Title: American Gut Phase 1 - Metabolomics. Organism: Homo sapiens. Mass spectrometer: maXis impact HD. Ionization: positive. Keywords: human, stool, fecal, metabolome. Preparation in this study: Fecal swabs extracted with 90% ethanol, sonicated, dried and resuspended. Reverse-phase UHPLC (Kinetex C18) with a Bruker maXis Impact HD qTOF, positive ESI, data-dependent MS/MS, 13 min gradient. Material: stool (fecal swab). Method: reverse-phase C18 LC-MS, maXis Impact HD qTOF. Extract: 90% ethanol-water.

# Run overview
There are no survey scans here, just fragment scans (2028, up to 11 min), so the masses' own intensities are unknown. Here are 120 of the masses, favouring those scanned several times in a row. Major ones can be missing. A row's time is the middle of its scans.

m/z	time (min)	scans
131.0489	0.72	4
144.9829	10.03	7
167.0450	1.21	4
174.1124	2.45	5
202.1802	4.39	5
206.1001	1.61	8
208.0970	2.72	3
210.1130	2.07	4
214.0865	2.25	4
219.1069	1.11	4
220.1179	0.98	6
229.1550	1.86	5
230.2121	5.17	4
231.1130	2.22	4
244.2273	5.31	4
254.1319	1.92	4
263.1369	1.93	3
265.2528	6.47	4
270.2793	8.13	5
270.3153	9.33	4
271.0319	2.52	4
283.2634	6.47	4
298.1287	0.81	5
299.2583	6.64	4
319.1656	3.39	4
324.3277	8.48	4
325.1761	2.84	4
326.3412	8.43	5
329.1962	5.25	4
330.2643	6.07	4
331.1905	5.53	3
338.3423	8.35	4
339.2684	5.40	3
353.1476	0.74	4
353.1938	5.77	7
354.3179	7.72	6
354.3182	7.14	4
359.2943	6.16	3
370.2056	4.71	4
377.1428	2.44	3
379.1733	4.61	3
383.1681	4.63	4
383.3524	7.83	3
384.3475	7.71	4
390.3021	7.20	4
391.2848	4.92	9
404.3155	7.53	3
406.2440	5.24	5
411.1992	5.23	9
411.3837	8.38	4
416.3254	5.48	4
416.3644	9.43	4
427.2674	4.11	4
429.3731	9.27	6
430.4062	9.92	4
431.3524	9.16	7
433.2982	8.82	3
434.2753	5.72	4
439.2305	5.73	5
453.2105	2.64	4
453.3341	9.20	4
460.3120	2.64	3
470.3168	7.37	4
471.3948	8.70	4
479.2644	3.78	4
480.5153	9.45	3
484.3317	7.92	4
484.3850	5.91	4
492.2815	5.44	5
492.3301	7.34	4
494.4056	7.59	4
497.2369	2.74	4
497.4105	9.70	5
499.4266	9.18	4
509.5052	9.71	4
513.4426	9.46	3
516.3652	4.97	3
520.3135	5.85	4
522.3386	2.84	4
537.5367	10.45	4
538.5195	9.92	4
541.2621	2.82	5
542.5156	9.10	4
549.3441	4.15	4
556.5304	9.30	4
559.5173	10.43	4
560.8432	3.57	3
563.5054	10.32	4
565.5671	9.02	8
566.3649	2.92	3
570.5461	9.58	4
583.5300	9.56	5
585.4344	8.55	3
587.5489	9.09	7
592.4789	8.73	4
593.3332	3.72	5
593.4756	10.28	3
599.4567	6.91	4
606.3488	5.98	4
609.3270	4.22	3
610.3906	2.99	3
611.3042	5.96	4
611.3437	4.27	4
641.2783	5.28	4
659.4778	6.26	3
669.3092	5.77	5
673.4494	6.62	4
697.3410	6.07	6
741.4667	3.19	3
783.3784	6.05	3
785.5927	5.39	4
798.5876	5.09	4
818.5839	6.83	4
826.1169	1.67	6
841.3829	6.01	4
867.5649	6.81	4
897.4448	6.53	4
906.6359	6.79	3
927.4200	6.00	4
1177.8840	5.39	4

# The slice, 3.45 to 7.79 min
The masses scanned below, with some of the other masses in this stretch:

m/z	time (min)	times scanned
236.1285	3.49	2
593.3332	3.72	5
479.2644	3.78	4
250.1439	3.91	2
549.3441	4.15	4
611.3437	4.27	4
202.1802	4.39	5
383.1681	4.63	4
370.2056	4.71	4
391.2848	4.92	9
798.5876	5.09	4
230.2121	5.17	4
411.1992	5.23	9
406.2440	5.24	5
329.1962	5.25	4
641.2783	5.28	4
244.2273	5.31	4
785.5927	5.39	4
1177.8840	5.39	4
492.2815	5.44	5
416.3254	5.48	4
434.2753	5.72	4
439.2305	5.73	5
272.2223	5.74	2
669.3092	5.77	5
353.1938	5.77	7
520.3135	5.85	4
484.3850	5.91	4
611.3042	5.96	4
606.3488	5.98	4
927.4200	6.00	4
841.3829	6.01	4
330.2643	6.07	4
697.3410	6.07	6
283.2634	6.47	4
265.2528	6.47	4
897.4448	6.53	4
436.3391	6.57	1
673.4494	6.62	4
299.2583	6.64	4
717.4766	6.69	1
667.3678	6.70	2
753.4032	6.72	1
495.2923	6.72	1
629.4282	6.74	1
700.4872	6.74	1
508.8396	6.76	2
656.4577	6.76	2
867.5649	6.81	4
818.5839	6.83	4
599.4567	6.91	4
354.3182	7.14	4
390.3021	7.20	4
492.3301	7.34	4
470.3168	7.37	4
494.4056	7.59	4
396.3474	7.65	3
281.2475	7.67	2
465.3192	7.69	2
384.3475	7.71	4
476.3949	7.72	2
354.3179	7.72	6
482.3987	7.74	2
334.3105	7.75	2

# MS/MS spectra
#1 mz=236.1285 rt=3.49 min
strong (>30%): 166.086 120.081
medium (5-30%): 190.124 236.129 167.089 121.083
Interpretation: Level 2: Phe-C4:0 | C13H17NO3 | [M+H]+ | c1(CC(NC(=O)CCC)C(=O)O)ccccc1.
Peak formulas, by exact mass: 120.081 C8H10N+ phenylalanine immonium | 166.086 C9H12NO2+ loss of C4H6O | 236.129 C13H18NO3+ precursor

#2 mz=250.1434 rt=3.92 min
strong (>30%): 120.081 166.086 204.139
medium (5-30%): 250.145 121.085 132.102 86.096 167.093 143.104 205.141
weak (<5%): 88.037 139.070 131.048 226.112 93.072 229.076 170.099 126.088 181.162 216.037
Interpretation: By mass alone: 132.102 C6H14NO2+, 120.081 C8H10N+. Possible markers: 120.081 (phenylalanine immonium). Formula: undetermined. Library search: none.

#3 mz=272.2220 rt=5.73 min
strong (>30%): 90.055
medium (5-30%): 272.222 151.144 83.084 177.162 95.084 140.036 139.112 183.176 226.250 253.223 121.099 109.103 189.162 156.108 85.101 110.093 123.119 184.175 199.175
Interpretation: Ion C15H30NO3+, likely [M+H]+ of C15H29NO3; structure open. (p = 0.90). Class: Carboxylic acids and derivatives.
Peak formulas, by exact mass: 85.101 C6H13+ | 90.055 C3H8NO2+ | 139.112 C9H15O+ | 272.222 C15H30NO3+ precursor

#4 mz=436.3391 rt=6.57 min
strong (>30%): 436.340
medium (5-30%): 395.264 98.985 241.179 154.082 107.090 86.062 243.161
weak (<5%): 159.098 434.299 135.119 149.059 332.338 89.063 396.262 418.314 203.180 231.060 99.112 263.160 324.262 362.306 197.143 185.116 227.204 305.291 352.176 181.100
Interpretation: The ion is C24H47NNaO4+. Another ion of the same compound would help confirm this.

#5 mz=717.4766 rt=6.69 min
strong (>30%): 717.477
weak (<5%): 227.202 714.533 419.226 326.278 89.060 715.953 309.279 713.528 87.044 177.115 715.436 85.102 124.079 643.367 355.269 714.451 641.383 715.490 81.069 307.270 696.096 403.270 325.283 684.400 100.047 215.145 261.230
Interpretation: Tentative composition C38H69O12+. This scan alone may not settle the call.

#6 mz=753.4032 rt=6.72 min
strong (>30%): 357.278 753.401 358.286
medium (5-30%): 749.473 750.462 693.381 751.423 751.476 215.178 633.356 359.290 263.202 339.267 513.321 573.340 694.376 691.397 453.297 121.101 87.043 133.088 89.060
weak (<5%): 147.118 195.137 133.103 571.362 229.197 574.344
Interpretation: Losses from the precursor: C2H4O2 to 693.381. By mass alone: 121.101 C9H13+, 89.060 C4H9O2+. Formula: undetermined. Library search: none.

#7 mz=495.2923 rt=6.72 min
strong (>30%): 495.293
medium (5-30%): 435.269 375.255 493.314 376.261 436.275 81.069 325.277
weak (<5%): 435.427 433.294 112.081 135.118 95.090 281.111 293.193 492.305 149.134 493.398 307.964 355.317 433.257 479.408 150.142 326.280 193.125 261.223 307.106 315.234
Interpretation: Tentative composition C25H44NaO8+.

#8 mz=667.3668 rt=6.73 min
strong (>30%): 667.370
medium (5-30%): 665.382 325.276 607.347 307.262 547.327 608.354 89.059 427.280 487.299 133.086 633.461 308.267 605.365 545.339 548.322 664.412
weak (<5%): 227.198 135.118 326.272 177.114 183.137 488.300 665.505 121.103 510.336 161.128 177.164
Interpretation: Losses from the precursor: C2H4O2 to 607.347. By mass alone: 133.086 C6H13O3+, 89.059 C4H9O2+. Possible markers: 133.086 (polyethylene glycol unit), 89.059 (polyethylene glycol unit). Formula: undetermined. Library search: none.

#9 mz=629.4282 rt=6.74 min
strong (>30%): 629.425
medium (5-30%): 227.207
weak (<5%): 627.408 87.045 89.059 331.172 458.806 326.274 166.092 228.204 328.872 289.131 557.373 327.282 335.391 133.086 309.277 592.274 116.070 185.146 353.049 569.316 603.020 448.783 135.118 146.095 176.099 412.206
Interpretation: Tentative composition C34H61O10+. This scan alone may not settle the call.

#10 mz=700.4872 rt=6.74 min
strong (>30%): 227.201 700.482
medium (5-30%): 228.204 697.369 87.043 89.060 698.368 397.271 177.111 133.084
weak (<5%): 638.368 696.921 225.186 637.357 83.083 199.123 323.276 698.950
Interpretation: Tentatively CCCCCCCCCCCC(=O)OCCOCCOCCOCCOCCOCCOCCOCCOCCOCCOC(C)=O or a related isomer (C34H66O13, [M+NH4]+). This scan alone may not settle the call. (p = 0.62).
Peak formulas, by exact mass: 87.043 C4H7O2+ | 89.060 C4H9O2+ | 227.201 C14H27O2+ | 700.482 C34H70NO13+ precursor

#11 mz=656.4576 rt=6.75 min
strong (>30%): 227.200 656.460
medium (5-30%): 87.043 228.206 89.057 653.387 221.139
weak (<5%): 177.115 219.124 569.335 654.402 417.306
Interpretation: Likely CCCCCCCCCCCC(=O)OCCOCCOCCOCCOCCOCCOCCOCCOCCOC(C)=O or a close isomer (C32H62O12, [M+NH4]+). (p = 0.75). Class: Fatty Acyls. This scan alone may not settle the call.
Peak formulas, by exact mass: 87.043 C4H7O2+ | 221.139 C10H21O5+ | 227.200 C14H27O2+ | 656.460 C32H66NO12+ precursor

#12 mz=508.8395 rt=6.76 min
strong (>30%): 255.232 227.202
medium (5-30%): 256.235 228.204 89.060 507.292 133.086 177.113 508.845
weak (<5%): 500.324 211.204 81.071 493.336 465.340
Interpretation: By mass alone: 133.086 C6H13O3+, 89.060 C4H9O2+. Formula: undetermined. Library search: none.

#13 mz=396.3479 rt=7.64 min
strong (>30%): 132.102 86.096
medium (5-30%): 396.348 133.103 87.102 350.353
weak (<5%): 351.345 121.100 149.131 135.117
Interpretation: A weak lead: FA 18:1 amide of leucine, C24H45NO3, [M+H]+. This scan alone may not settle the call. (p = 0.54).
Peak formulas, by exact mass: 86.096 C5H12N+ | 132.102 C6H14NO2+ | 396.348 C24H46NO3+ precursor

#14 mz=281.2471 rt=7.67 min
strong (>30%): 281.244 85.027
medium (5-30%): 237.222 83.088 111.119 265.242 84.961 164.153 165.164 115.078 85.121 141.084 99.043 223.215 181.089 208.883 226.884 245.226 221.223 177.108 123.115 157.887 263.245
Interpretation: Losses from the precursor: 2 H2O to 245.226. By mass alone: 165.164 C12H21+. Formula: undetermined. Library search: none.

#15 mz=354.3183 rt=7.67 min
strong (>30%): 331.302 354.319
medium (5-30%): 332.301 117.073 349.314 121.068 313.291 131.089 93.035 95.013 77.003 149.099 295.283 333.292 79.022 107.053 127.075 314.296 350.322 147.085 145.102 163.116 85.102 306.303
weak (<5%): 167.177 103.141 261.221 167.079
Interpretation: By mass alone: 127.075 C7H11O2+, 95.013 C5H3O2+. Formula: undetermined. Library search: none.

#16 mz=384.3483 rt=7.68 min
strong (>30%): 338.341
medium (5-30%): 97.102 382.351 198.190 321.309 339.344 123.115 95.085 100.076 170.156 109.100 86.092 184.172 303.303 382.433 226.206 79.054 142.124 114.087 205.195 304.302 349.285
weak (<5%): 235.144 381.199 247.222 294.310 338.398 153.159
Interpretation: Tentative composition C23H46NO3+. (p = 0.57).
Peak formulas, by exact mass: 79.054 C6H7+ | 95.085 C7H11+ | 97.102 C7H13+ | 100.076 C5H10NO+ | 205.195 C15H25+ | 338.341 C22H44NO+ loss of CH2O2

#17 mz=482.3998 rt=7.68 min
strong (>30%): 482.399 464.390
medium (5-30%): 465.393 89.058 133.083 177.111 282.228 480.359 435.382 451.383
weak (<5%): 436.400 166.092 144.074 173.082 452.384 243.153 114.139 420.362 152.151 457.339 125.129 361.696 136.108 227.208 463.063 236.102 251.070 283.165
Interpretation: By mass alone: 173.082 C9H9N4+. Formula: undetermined. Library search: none.

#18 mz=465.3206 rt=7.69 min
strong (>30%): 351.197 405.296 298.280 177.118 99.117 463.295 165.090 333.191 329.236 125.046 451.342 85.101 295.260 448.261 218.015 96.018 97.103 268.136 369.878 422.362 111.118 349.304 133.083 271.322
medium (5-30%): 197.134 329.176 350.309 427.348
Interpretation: By mass alone: 99.117 C7H15+, 85.101 C6H13+. Formula: undetermined. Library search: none.

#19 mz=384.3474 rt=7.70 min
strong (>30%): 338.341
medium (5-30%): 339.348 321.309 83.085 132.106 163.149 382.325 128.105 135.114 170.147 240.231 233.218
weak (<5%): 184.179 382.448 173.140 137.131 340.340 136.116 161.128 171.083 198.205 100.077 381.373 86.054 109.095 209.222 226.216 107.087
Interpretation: Ion C23H46NO3+, likely [M+H]+ of C23H45NO3; structure open. (p = 0.81).
Peak formulas, by exact mass: 83.085 C6H11+ | 163.149 C12H19+ | 338.341 C22H44NO+ loss of CH2O2
Ranked candidates for C23H45NO3 [M+H]+: 10% 5-(octadecylamino)-5-oxopentanoic acid, CCCCCCCCCCCCCCCCCCNC(=O)CCCC(=O)O | 90% other

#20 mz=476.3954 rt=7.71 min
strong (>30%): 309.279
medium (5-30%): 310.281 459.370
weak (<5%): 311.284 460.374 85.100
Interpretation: Tentative composition C26H54NO6+. This scan alone may not settle the call. Much of the strong signal is not assigned to this ion.

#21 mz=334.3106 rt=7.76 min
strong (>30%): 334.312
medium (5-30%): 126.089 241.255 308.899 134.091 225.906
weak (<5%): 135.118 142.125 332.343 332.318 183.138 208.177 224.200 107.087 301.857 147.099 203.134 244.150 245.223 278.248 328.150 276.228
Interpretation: The ion is C22H40NO+. This scan alone may not settle the call.

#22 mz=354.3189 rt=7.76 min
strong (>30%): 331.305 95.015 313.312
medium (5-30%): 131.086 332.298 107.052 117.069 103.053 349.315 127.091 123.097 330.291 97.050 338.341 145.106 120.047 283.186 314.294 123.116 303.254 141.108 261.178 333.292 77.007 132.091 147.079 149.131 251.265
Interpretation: By mass alone: 131.086 C10H11+, 123.116 C9H15+, 117.069 C9H9+. Formula: undetermined. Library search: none.

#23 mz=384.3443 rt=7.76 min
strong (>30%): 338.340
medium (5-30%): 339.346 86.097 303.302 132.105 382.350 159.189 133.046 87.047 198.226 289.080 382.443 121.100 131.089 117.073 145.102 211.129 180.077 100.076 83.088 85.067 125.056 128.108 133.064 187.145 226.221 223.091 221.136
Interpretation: By mass alone: 100.076 C5H10NO+, 86.097 C5H12N+. Possible markers: 86.097 (leucine or isoleucine immonium). Formula: undetermined. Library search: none.

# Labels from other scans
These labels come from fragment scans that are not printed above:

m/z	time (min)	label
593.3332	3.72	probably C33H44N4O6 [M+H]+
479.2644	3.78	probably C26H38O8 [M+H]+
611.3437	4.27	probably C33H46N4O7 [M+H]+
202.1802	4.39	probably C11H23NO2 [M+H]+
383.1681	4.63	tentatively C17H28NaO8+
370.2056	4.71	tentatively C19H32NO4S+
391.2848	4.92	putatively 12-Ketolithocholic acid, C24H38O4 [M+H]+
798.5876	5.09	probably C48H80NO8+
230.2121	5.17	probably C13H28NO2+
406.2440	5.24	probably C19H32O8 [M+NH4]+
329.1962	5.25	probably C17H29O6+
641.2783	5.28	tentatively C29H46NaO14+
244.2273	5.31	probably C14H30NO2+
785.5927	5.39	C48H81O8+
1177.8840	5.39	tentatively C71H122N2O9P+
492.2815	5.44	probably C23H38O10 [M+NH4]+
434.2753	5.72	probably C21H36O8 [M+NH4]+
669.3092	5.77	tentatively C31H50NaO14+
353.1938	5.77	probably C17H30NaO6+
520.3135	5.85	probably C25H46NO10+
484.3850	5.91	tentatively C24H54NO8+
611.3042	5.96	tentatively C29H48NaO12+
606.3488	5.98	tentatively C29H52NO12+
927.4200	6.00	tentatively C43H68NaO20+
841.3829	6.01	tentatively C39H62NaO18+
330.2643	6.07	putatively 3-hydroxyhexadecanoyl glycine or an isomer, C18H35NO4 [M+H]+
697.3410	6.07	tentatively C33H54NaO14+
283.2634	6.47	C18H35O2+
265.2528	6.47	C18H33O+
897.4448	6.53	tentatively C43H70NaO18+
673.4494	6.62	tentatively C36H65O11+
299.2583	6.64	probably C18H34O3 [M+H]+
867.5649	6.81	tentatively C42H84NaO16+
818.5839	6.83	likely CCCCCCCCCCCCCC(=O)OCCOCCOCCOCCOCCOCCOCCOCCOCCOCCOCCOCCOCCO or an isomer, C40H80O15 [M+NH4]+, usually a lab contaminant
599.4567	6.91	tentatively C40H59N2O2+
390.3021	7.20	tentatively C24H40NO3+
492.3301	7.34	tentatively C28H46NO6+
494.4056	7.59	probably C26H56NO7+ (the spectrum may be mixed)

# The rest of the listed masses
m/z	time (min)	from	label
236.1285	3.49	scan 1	putatively Phe-C4:0, C13H17NO3 [M+H]+
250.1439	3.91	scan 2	unknown
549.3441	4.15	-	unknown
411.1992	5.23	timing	probably [M+Na]+ of the molecule that gives 406.2440 (C19H32O8)
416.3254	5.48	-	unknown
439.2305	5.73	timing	probably [M+Na]+ of the molecule that gives 434.2753 (C21H36O8)
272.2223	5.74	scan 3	probably C15H29NO3 [M+H]+
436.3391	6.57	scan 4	probably C24H47NNaO4+
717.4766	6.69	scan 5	tentatively C38H69O12+
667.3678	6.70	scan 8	unknown
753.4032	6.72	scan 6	unknown
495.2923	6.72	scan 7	tentatively C25H44NaO8+
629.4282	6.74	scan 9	tentatively C34H61O10+
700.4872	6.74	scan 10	tentatively CCCCCCCCCCCC(=O)OCCOCCOCCOCCOCCOCCOCCOCCOCCOCCOC(C)=O or an isomer, C34H66O13 [M+NH4]+, usually a lab contaminant
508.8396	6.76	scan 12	unknown
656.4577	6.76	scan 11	likely CCCCCCCCCCCC(=O)OCCOCCOCCOCCOCCOCCOCCOCCOCCOC(C)=O or an isomer, C32H62O12 [M+NH4]+, usually a lab contaminant
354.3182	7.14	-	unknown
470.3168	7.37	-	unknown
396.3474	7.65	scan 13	tentatively FA 18:1 amide of leucine, C24H45NO3 [M+H]+
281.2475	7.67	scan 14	unknown
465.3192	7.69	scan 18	unknown
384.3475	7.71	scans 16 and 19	probably C23H45NO3 [M+H]+
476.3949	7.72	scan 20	tentatively C26H54NO6+ (the spectrum may be mixed)
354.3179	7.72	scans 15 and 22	unknown
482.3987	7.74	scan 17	unknown
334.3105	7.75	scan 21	probably C22H40NO+

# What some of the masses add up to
- At 5.24 min, 2 masses probably come from one molecule, C19H32O8: 406.2440 [M+NH4]+ and 411.1992 [M+Na]+.
- At 5.72 min, 2 masses probably come from one molecule, C21H36O8: 434.2753 [M+NH4]+ and 439.2305 [M+Na]+.